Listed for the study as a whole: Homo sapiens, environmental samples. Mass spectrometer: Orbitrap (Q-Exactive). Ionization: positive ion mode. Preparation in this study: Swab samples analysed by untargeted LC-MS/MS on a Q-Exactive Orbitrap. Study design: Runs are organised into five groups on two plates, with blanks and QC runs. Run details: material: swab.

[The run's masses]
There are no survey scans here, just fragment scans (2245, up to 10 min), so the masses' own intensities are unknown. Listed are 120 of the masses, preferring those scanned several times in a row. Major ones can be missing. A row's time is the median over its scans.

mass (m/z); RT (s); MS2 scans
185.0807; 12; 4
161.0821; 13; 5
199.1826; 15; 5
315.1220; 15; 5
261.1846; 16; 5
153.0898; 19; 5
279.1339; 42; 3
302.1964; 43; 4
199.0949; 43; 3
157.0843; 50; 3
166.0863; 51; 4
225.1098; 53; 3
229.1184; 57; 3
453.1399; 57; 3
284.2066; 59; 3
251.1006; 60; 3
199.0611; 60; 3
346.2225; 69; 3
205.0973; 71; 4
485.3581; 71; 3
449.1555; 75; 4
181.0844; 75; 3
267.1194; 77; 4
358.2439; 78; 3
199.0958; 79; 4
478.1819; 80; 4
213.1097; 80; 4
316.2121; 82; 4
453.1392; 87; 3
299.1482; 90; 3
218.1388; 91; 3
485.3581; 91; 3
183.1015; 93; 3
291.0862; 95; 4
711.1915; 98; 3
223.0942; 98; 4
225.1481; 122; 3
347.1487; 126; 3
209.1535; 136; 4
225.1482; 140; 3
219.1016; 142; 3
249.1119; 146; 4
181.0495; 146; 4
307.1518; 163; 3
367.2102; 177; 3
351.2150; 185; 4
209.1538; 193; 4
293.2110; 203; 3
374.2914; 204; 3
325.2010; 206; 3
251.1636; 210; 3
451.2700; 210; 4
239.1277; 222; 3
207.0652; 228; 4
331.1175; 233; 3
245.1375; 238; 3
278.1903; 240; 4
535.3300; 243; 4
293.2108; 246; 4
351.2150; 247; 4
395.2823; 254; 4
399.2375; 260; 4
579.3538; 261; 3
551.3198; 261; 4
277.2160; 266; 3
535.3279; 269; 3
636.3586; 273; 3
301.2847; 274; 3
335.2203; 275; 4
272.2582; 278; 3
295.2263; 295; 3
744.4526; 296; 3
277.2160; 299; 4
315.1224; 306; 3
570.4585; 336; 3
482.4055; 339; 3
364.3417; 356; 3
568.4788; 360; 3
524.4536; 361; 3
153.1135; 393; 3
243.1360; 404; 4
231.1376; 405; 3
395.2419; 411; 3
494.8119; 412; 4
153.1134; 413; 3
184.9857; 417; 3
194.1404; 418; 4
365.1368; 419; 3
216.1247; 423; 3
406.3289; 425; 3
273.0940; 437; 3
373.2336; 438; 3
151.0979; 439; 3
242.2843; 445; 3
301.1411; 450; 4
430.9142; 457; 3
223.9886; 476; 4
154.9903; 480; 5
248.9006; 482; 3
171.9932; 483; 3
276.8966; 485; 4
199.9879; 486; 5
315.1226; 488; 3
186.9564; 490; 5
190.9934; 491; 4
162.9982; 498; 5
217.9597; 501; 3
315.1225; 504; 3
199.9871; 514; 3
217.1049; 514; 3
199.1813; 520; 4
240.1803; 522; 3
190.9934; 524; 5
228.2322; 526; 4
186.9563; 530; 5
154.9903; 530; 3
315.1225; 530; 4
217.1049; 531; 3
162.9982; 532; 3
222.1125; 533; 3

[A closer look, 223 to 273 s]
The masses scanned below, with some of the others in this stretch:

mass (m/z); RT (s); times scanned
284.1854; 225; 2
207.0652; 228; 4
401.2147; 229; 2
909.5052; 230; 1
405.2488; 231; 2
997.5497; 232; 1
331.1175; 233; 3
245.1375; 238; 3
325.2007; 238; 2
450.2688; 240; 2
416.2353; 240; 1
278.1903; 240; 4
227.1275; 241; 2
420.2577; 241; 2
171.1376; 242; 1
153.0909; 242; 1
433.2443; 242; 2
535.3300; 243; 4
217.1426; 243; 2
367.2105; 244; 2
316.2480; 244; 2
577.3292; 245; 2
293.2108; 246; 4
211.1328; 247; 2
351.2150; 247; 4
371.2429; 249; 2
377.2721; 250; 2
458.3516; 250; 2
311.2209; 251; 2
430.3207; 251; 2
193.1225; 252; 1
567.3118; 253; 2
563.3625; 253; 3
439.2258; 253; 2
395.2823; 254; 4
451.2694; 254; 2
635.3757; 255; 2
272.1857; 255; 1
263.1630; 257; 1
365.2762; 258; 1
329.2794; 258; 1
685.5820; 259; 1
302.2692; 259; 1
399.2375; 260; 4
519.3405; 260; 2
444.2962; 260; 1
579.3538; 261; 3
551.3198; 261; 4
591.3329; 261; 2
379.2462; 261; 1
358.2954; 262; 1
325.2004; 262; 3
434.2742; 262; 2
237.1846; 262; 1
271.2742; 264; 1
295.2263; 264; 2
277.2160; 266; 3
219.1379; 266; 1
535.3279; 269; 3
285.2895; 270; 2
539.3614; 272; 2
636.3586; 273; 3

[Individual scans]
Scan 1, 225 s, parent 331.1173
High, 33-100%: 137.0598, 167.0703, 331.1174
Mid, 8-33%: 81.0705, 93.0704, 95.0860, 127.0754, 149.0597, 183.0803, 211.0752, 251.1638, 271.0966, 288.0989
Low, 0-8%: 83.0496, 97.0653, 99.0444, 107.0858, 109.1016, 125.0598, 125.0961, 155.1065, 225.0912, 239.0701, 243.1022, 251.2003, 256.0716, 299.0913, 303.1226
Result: The ion is C18H19O6+. Confidence 0.97.
Assigned peaks:
  81.0705 = C6H9+
  83.0496 = C5H7O+
  93.0704 = C7H9+
  95.0860 = C7H11+
  97.0653 = C6H9O+
  99.0444 = C5H7O2+
  107.0858 = C8H11+
  109.1016 = C8H13+
  125.0598 = C7H9O2+
  127.0754 = C7H11O2+
  137.0598 = C8H9O2+
  149.0597 = C9H9O2+
  167.0703 = C9H11O3+
  183.0803 = C13H11O+
  211.0752 = C14H11O2+
  225.0912 = C15H13O2+
  239.0701 = C15H11O3+ loss of C3H8O3
  243.1022 = C15H15O3+ loss of C3H4O3
  271.0966 = C16H15O4+ loss of C2H4O2
  288.0989 = C16H16O5+•
  299.0913 = C17H15O5+ loss of CH4O
  303.1226 = C17H19O5+ loss of CO
  331.1174 = precursor

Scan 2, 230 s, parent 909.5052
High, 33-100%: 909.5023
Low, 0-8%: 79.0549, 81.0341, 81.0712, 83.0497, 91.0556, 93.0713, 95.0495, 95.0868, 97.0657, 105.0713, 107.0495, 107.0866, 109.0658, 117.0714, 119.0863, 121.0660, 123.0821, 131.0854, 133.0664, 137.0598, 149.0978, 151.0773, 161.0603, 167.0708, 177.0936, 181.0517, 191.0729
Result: Tentatively OCCOCCOCCOCCOCCOCCOCCOCCOCCOCCOCCOCCOCCOCCOCCOCCOCCOCCOc1ccccc1 (C42H78O19, [M+Na]+). Another ion of the same compound would help confirm this. Confidence 0.51.
Assigned peaks:
  79.0549 = C6H7+
  81.0341 = C5H5O+
  83.0497 = C5H7O+
  95.0495 = C6H7O+
  97.0657 = C6H9O+
  107.0495 = C7H7O+
  107.0866 = C8H11+
  109.0658 = C7H9O+
  119.0863 = C9H11+
  131.0854 = C10H11+
  137.0598 = C8H9O2+
  161.0603 = C10H9O2+
  167.0708 = C9H11O3+
  909.5023 = precursor

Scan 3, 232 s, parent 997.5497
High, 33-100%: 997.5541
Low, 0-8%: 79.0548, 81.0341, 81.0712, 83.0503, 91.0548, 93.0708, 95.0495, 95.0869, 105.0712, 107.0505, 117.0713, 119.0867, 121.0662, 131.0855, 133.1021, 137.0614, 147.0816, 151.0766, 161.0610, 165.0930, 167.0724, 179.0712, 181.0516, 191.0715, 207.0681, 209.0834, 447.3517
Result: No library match. No confident formula. Small ions: 131.0855 C10H11+, 95.0495 C6H7O+, 91.0548 C7H7+, 81.0341 C5H5O+, 79.0548 C6H7+.

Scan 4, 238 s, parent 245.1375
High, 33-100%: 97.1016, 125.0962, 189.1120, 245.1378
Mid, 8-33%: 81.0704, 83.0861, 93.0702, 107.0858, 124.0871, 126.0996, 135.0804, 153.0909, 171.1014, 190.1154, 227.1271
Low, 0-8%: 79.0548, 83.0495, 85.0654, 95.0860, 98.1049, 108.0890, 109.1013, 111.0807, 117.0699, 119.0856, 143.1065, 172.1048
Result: Level 3: related to the [M+H]+ ion of Diethyl 2-methyl-3-oxosuccinate, CCOC(=O)C(=O)C(C)C(=O)OCC, with +C3H6 (+42.0470 Da). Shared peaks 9, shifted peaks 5. So [M+H]+ of C12H20O5. The formula is firmer than the structure.
Assigned peaks:
  79.0548 = C6H7+
  81.0704 = C6H9+
  83.0861 = C6H11+
  93.0702 = C7H9+
  97.1016 = C7H13+
  107.0858 = C8H11+
  109.1013 = C8H13+
  111.0807 = C7H11O+
  135.0804 = C9H11O+
  153.0909 = C9H13O2+ loss of C3H8O3
  171.1014 = C9H15O3+ loss of C3H6O2
  189.1120 = C9H17O4+ loss of C3H4O
  245.1378 = precursor

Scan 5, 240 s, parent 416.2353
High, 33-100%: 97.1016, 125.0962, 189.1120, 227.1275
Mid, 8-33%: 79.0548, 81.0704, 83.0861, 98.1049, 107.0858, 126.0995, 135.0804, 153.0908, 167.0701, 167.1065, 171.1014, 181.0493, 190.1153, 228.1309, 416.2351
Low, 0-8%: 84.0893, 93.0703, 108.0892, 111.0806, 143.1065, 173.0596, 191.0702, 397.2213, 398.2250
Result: Ion formula probably C21H35O8+. The selected precursor is its M+1 isotope peak. Confidence 0.78.

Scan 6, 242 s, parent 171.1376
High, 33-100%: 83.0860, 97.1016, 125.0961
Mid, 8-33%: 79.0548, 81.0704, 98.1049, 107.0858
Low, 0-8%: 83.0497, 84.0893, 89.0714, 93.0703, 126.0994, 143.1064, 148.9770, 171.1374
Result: The ion is C10H19O2+. May be an in-source fragment. Confidence 1.00.
Assigned peaks:
  79.0548 = C6H7+
  81.0704 = C6H9+ loss of C4H10O2
  83.0860 = C6H11+ loss of C4H8O2
  97.1016 = C7H13+ loss of C3H6O2
  107.0858 = C8H11+
  171.1374 = precursor

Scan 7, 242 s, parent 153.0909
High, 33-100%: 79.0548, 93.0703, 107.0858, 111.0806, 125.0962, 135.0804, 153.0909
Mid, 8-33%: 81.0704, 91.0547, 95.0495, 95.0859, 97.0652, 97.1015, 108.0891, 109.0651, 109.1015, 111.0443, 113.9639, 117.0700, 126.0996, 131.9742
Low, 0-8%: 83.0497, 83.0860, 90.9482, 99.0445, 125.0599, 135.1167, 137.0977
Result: The ion is C9H13O2+. May be an in-source fragment. Confidence 1.00.
Assigned peaks:
  79.0548 = C6H7+ loss of C3H6O2
  81.0704 = C6H9+ loss of C3H4O2
  83.0497 = C5H7O+ loss of C4H6O
  83.0860 = C6H11+ loss of C3H2O2
  91.0547 = C7H7+ loss of C2H6O2
  93.0703 = C7H9+ loss of C2H4O2
  95.0495 = C6H7O+ loss of C3H6O
  95.0859 = C7H11+ loss of C2H2O2
  97.0652 = C6H9O+ loss of C3H4O
  97.1015 = C7H13+ loss of C2O2
  99.0445 = C5H7O2+ loss of C4H6
  107.0858 = C8H11+ loss of CH2O2
  109.0651 = C7H9O+ loss of C2H4O
  109.1015 = C8H13+ loss of CO2
  111.0443 = C6H7O2+ loss of C3H6
  111.0806 = C7H11O+ loss of C2H2O
  117.0700 = C9H9+ loss of 2 H2O
  125.0599 = C7H9O2+ loss of C2H4
  135.0804 = C9H11O+ loss of H2O
  153.0909 = precursor

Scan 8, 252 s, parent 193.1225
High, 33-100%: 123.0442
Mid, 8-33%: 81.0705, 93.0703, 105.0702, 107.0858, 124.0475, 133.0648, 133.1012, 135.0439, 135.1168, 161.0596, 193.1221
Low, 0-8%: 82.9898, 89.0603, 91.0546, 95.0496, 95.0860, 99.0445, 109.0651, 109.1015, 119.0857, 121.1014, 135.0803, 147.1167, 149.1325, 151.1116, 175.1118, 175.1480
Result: The ion is C12H17O2+. Confidence 1.00.
Assigned peaks:
  81.0705 = C6H9+
  93.0703 = C7H9+
  95.0496 = C6H7O+ loss of C6H10O
  95.0860 = C7H11+ loss of C5H6O2
  99.0445 = C5H7O2+ loss of C7H10
  105.0702 = C8H9+ loss of C4H8O2
  107.0858 = C8H11+ loss of C4H6O2
  109.1015 = C8H13+ loss of C4H4O2
  119.0857 = C9H11+ loss of C3H6O2
  123.0442 = C7H7O2+ loss of C5H10
  133.0648 = C9H9O+ loss of C3H8O
  133.1012 = C10H13+ loss of C2H4O2
  135.0439 = C8H7O2+ loss of C4H10
  135.0803 = C9H11O+ loss of C3H6O
  135.1168 = C10H15+ loss of C2H2O2
  147.1167 = C11H15+ loss of CH2O2
  151.1116 = C10H15O+ loss of C2H2O
  175.1118 = C12H15O+ loss of H2O
  193.1221 = precursor

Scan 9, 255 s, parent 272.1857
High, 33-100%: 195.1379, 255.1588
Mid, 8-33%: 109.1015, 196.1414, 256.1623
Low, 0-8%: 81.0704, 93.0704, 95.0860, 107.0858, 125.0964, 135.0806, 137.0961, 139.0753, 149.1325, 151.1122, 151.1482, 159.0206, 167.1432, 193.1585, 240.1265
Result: The ion is C14H26NO4+. Confidence 1.00.
Assigned peaks:
  109.1015 = C8H13+
  139.0753 = C8H11O2+
  149.1325 = C11H17+
  151.1482 = C11H19+
  195.1379 = C12H19O2+ loss of C2H7NO2
  255.1588 = C14H23O4+ loss of NH3

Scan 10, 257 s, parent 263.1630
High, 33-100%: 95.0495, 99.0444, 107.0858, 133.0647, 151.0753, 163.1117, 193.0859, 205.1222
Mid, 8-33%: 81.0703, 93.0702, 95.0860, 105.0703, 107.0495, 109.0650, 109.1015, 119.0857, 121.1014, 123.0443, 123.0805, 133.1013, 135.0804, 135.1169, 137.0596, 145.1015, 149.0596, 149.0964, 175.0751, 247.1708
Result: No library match. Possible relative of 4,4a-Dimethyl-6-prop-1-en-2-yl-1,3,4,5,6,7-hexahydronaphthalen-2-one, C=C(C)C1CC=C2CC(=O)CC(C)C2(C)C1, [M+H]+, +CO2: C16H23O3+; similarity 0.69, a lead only. No confident formula. Small ions: 163.1117 C11H15O+, 149.0964 C10H13O+, 145.1015 C11H13+, 135.1169 C10H15+, 135.0804 C9H11O+, 133.1013 C10H13+, 123.0443 C7H7O2+, 121.1014 C9H13+, 119.0857 C9H11+, 109.1015 C8H13+, 109.0650 C7H9O+, 107.0858 C8H11+, 107.0495 C7H7O+, 105.0703 C8H9+, 99.0444 C5H7O2+, 95.0860 C7H11+, 95.0495 C6H7O+, 93.0702 C7H9+, 81.0703 C6H9+.

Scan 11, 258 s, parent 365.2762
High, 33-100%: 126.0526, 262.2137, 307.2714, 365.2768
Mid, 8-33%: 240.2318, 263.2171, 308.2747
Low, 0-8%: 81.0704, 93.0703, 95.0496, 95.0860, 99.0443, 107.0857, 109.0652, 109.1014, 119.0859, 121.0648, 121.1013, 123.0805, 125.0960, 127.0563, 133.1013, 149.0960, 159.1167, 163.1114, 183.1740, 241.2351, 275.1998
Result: [M+Na]+ of C19H38N2O3: Lauramidopropyl betaine, CCCCCCCCCCCC(=O)NCCC[N+](C)(C)CC(=O)[O-], or an isomer much like it. Confidence 0.90.
Assigned peaks:
  95.0860 = C7H11+
  99.0443 = C5H7O2+
  126.0526 = C4H9NNaO2+
  240.2318 = C15H30NO+
  262.2137 = C15H29NNaO+
  307.2714 = C17H36N2NaO+ loss of C2H2O2
  365.2768 = precursor

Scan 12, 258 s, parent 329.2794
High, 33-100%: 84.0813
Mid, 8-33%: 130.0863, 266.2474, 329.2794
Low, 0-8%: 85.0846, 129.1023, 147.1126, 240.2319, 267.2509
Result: Level 2: Lauroyl Lysine | C18H36N2O3 | [M+H]+ | NC(CCCCNC(=O)CCCCCCCCCCC)C(=O)O The spectrum does not separate it from Lys-C12:0.
Assigned peaks:
  84.0813 = C5H10N+
  129.1023 = C6H13N2O+
  130.0863 = C6H12NO2+
  147.1126 = C6H15N2O2+
  266.2474 = C17H32NO+ loss of CH5NO2
  329.2794 = precursor

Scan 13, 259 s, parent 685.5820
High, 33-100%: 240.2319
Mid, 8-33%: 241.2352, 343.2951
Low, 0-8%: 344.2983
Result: The ion is C38H77N4O6+. Confidence 0.97.
Assigned peaks:
  240.2319 = C15H30NO+
  343.2951 = C19H39N2O3+

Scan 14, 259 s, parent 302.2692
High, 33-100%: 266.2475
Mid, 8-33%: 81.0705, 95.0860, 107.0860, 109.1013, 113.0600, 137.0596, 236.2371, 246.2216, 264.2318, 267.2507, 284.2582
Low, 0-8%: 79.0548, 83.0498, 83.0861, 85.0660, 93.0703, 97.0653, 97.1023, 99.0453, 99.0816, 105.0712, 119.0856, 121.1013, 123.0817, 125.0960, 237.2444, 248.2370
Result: Likely formula C17H35NO3 ([M+H]+, ion C17H36NO3+). Confidence 0.96.
Assigned peaks:
  79.0548 = C6H7+
  81.0705 = C6H9+
  83.0498 = C5H7O+
  83.0861 = C6H11+
  93.0703 = C7H9+
  95.0860 = C7H11+
  97.0653 = C6H9O+
  107.0860 = C8H11+
  109.1013 = C8H13+
  113.0600 = C6H9O2+
  119.0856 = C9H11+
  121.1013 = C9H13+
  236.2371 = C16H30N+
  248.2370 = C17H30N+ loss of 3 H2O
  266.2475 = C17H32NO+ loss of 2 H2O
  284.2582 = C17H34NO2+ loss of H2O

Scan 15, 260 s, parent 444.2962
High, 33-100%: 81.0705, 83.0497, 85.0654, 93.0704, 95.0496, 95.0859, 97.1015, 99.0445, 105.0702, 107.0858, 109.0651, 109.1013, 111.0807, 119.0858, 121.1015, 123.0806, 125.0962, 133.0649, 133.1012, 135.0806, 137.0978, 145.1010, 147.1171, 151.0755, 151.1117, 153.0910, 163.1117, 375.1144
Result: The ion is C23H42NO7+. Confidence 1.00.
Assigned peaks:
  81.0705 = C6H9+
  83.0497 = C5H7O+
  85.0654 = C5H9O+
  93.0704 = C7H9+
  95.0496 = C6H7O+
  95.0859 = C7H11+
  97.1015 = C7H13+
  99.0445 = C5H7O2+
  105.0702 = C8H9+
  107.0858 = C8H11+
  109.0651 = C7H9O+
  109.1013 = C8H13+
  111.0807 = C7H11O+
  119.0858 = C9H11+
  121.1015 = C9H13+
  133.0649 = C9H9O+
  133.1012 = C10H13+
  135.0806 = C9H11O+
  145.1010 = C11H13+
  147.1171 = C11H15+
  151.0755 = C9H11O2+
  151.1117 = C10H15O+
  153.0910 = C9H13O2+
  163.1117 = C11H15O+

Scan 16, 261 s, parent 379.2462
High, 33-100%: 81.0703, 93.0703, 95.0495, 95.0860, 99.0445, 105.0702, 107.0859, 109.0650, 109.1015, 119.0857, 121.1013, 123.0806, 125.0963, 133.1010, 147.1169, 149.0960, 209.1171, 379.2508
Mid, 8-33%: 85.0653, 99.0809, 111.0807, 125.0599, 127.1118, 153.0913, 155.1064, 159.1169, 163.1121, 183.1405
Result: The ion is C22H35O5+. Confidence 1.00.
Assigned peaks:
  81.0703 = C6H9+
  85.0653 = C5H9O+
  93.0703 = C7H9+
  95.0495 = C6H7O+
  95.0860 = C7H11+
  99.0445 = C5H7O2+
  99.0809 = C6H11O+
  105.0702 = C8H9+
  107.0859 = C8H11+
  109.0650 = C7H9O+
  109.1015 = C8H13+
  111.0807 = C7H11O+
  119.0857 = C9H11+
  121.1013 = C9H13+
  125.0599 = C7H9O2+
  127.1118 = C8H15O+
  133.1010 = C10H13+
  147.1169 = C11H15+
  149.0960 = C10H13O+
  153.0913 = C9H13O2+
  155.1064 = C9H15O2+
  159.1169 = C12H15+
  163.1121 = C11H15O+
  209.1171 = C12H17O3+
  379.2508 = precursor

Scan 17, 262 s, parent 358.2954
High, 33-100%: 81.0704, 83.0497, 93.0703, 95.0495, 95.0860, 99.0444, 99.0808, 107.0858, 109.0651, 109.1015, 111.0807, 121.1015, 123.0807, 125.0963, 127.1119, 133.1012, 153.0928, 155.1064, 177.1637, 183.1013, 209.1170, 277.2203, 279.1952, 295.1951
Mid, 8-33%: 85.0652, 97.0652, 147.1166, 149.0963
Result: Likely formula C20H36O4 ([M+NH4]+, ion C20H40NO4+). A better scan would help confirm this. Confidence 0.72.
Assigned peaks:
  81.0704 = C6H9+
  83.0497 = C5H7O+
  85.0652 = C5H9O+
  93.0703 = C7H9+
  95.0495 = C6H7O+
  95.0860 = C7H11+
  97.0652 = C6H9O+
  99.0444 = C5H7O2+
  99.0808 = C6H11O+
  107.0858 = C8H11+
  109.0651 = C7H9O+
  109.1015 = C8H13+
  111.0807 = C7H11O+
  121.1015 = C9H13+
  127.1119 = C8H15O+
  133.1012 = C10H13+
  147.1166 = C11H15+
  149.0963 = C10H13O+
  155.1064 = C9H15O2+
  177.1637 = C13H21+
  183.1013 = C10H15O3+

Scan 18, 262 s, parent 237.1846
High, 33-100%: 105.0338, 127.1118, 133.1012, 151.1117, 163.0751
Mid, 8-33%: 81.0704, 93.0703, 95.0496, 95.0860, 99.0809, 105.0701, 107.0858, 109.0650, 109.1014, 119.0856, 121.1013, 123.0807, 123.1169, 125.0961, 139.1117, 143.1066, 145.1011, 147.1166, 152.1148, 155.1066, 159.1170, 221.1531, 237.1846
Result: The ion is C15H25O2+. Confidence 1.00.
Assigned peaks:
  81.0704 = C6H9+
  93.0703 = C7H9+
  95.0496 = C6H7O+
  95.0860 = C7H11+
  99.0809 = C6H11O+
  105.0338 = C7H5O+
  105.0701 = C8H9+
  107.0858 = C8H11+
  109.0650 = C7H9O+
  109.1014 = C8H13+
  119.0856 = C9H11+
  121.1013 = C9H13+
  123.1169 = C9H15+
  127.1118 = C8H15O+
  133.1012 = C10H13+
  139.1117 = C9H15O+ loss of C6H10O
  143.1066 = C8H15O2+ loss of C7H10
  147.1166 = C11H15+ loss of C4H10O2
  151.1117 = C10H15O+ loss of C5H10O
  155.1066 = C9H15O2+ loss of C6H10
  159.1170 = C12H15+
  221.1531 = C14H21O2+ loss of CH4
  237.1846 = precursor

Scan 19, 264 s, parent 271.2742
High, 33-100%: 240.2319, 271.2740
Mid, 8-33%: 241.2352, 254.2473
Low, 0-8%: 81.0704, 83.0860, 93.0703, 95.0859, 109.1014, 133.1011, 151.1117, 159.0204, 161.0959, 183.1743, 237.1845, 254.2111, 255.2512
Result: Likely formula C16H34N2O ([M+H]+, ion C16H35N2O+). Confidence 0.99.
Assigned peaks:
  95.0859 = C7H11+
  133.1011 = C10H13+
  240.2319 = C15H30NO+ loss of CH5N
  254.2473 = C16H32NO+ loss of NH3
  271.2740 = precursor
Possible structures for C16H34N2O [M+H]+ (probability):
  N-[3-(methylamino)propyl]dodecanamide, CCCCCCCCCCCC(=O)NCCCNC, p=25%
  none of these, p=75%

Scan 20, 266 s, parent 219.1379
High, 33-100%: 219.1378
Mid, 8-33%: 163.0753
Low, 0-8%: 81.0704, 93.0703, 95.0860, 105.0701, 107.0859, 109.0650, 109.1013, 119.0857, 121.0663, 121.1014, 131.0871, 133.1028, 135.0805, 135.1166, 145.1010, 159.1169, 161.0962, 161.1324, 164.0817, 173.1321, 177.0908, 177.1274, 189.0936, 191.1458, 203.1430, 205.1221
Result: The ion is C14H19O2+. Confidence 0.99.
Assigned peaks:
  81.0704 = C6H9+
  93.0703 = C7H9+
  95.0860 = C7H11+
  105.0701 = C8H9+
  107.0859 = C8H11+
  109.0650 = C7H9O+
  109.1013 = C8H13+
  119.0857 = C9H11+
  121.1014 = C9H13+ loss of C5H6O2
  135.0805 = C9H11O+ loss of C5H8O
  135.1166 = C10H15+ loss of C4H4O2
  145.1010 = C11H13+ loss of C3H6O2
  159.1169 = C12H15+ loss of C2H4O2
  161.0962 = C11H13O+ loss of C3H6O
  161.1324 = C12H17+ loss of C2H2O2
  163.0753 = C10H11O2+ loss of C4H8
  173.1321 = C13H17+ loss of CH2O2
  177.0908 = C11H13O2+ loss of C3H6
  177.1274 = C12H17O+ loss of C2H2O
  205.1221 = C13H17O2+ loss of CH2
  219.1378 = precursor

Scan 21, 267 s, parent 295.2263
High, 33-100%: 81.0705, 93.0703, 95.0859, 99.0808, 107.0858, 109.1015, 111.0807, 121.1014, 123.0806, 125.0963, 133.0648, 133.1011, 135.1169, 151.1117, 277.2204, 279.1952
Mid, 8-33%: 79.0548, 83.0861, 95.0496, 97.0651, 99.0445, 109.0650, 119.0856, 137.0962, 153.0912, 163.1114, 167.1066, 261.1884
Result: The ion is C18H31O3+. Confidence 1.00.
Assigned peaks:
  79.0548 = C6H7+
  81.0705 = C6H9+
  83.0861 = C6H11+
  93.0703 = C7H9+
  95.0496 = C6H7O+
  95.0859 = C7H11+
  97.0651 = C6H9O+
  99.0445 = C5H7O2+
  99.0808 = C6H11O+
  107.0858 = C8H11+
  109.0650 = C7H9O+
  109.1015 = C8H13+
  111.0807 = C7H11O+
  119.0856 = C9H11+
  121.1014 = C9H13+
  133.0648 = C9H9O+
  133.1011 = C10H13+
  135.1169 = C10H15+
  137.0962 = C9H13O+
  151.1117 = C10H15O+
  153.0912 = C9H13O2+
  163.1114 = C11H15O+
  167.1066 = C10H15O2+
  279.1952 = C17H27O3+ loss of CH4

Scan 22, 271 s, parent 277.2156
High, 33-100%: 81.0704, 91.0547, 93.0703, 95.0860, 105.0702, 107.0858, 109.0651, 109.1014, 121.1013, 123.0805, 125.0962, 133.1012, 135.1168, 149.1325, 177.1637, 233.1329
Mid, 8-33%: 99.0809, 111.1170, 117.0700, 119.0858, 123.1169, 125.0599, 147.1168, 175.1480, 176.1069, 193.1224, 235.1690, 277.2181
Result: The ion is C18H29O2+. Confidence 1.00.
Assigned peaks:
  81.0704 = C6H9+
  91.0547 = C7H7+
  93.0703 = C7H9+
  95.0860 = C7H11+
  99.0809 = C6H11O+
  105.0702 = C8H9+
  107.0858 = C8H11+
  109.0651 = C7H9O+
  109.1014 = C8H13+
  111.1170 = C8H15+
  117.0700 = C9H9+
  119.0858 = C9H11+
  121.1013 = C9H13+
  123.1169 = C9H15+
  125.0599 = C7H9O2+
  133.1012 = C10H13+
  135.1168 = C10H15+
  147.1168 = C11H15+
  149.1325 = C11H17+
  175.1480 = C13H19+
  177.1637 = C13H21+
  193.1224 = C12H17O2+ loss of C6H12
  235.1690 = C15H23O2+ loss of C3H6
  277.2181 = precursor

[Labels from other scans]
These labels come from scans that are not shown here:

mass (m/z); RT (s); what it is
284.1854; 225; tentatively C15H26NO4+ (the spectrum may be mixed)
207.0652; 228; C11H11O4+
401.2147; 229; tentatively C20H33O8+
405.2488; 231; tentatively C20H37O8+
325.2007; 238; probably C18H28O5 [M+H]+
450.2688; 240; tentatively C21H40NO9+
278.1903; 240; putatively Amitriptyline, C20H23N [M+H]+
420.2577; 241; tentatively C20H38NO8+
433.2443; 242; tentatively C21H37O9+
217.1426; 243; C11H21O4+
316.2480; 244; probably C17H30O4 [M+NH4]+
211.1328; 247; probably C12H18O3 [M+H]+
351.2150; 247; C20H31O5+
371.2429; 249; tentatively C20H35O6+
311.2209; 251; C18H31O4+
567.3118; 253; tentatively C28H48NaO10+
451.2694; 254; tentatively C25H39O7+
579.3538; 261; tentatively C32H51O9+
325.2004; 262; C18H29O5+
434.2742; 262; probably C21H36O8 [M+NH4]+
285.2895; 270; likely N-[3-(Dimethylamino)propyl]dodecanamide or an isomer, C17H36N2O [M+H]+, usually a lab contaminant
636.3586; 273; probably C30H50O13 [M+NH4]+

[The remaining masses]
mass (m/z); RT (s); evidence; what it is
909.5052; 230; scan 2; tentatively OCCOCCOCCOCCOCCOCCOCCOCCOCCOCCOCCOCCOCCOCCOCCOCCOCCOCCOc1ccccc1, C42H78O19 [M+Na]+, usually a lab contaminant
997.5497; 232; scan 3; unassigned
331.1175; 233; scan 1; C18H19O6+
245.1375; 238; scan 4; probably C12H20O5 [M+H]+
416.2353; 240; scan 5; perhaps an isotope peak of C21H35O8+
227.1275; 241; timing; probably [M+H-H2O]+ of the molecule that gives 245.1375 (C12H20O5)
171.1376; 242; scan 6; C10H19O2+
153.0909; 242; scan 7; C9H13O2+
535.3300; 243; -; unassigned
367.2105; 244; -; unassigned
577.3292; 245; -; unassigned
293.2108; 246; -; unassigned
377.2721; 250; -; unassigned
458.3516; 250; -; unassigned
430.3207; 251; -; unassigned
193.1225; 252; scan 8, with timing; probably [M+H-H2O]+ of the molecule that gives 211.1328 (C12H18O3)
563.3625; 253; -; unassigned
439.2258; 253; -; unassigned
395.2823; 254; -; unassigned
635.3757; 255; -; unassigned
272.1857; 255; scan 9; C14H26NO4+
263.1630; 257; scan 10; unassigned
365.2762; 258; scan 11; Lauramidopropyl betaine or an isomer, C19H38N2O3 [M+Na]+, usually a lab contaminant
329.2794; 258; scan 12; putatively Lauroyl Lysine or an isomer, C18H36N2O3 [M+H]+
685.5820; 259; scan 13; C38H77N4O6+
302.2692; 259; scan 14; probably C17H35NO3 [M+H]+
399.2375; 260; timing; probably [M+H-H2O]+ of the molecule that gives 434.2742 (C21H36O8)
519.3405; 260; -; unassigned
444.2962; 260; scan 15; C23H42NO7+
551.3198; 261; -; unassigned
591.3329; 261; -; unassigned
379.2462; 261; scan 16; C22H35O5+
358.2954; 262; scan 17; probably C20H36O4 [M+NH4]+
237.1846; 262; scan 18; C15H25O2+
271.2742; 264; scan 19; probably C16H34N2O [M+H]+
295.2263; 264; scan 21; C18H31O3+
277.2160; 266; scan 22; C18H29O2+
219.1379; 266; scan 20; C14H19O2+
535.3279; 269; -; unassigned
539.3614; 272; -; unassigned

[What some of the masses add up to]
- At 238 s, 2 masses probably come from one molecule, C12H20O5: 245.1375 [M+H]+ and 227.1275 [M+H-H2O]+.
- At 247 s, 2 masses probably come from one molecule, C12H18O3: 211.1328 [M+H]+ and 193.1225 [M+H-H2O]+.
- At 262 s, 2 masses probably come from one molecule, C21H36O8: 434.2742 [M+NH4]+ and 399.2375 [M+H-H2O]+.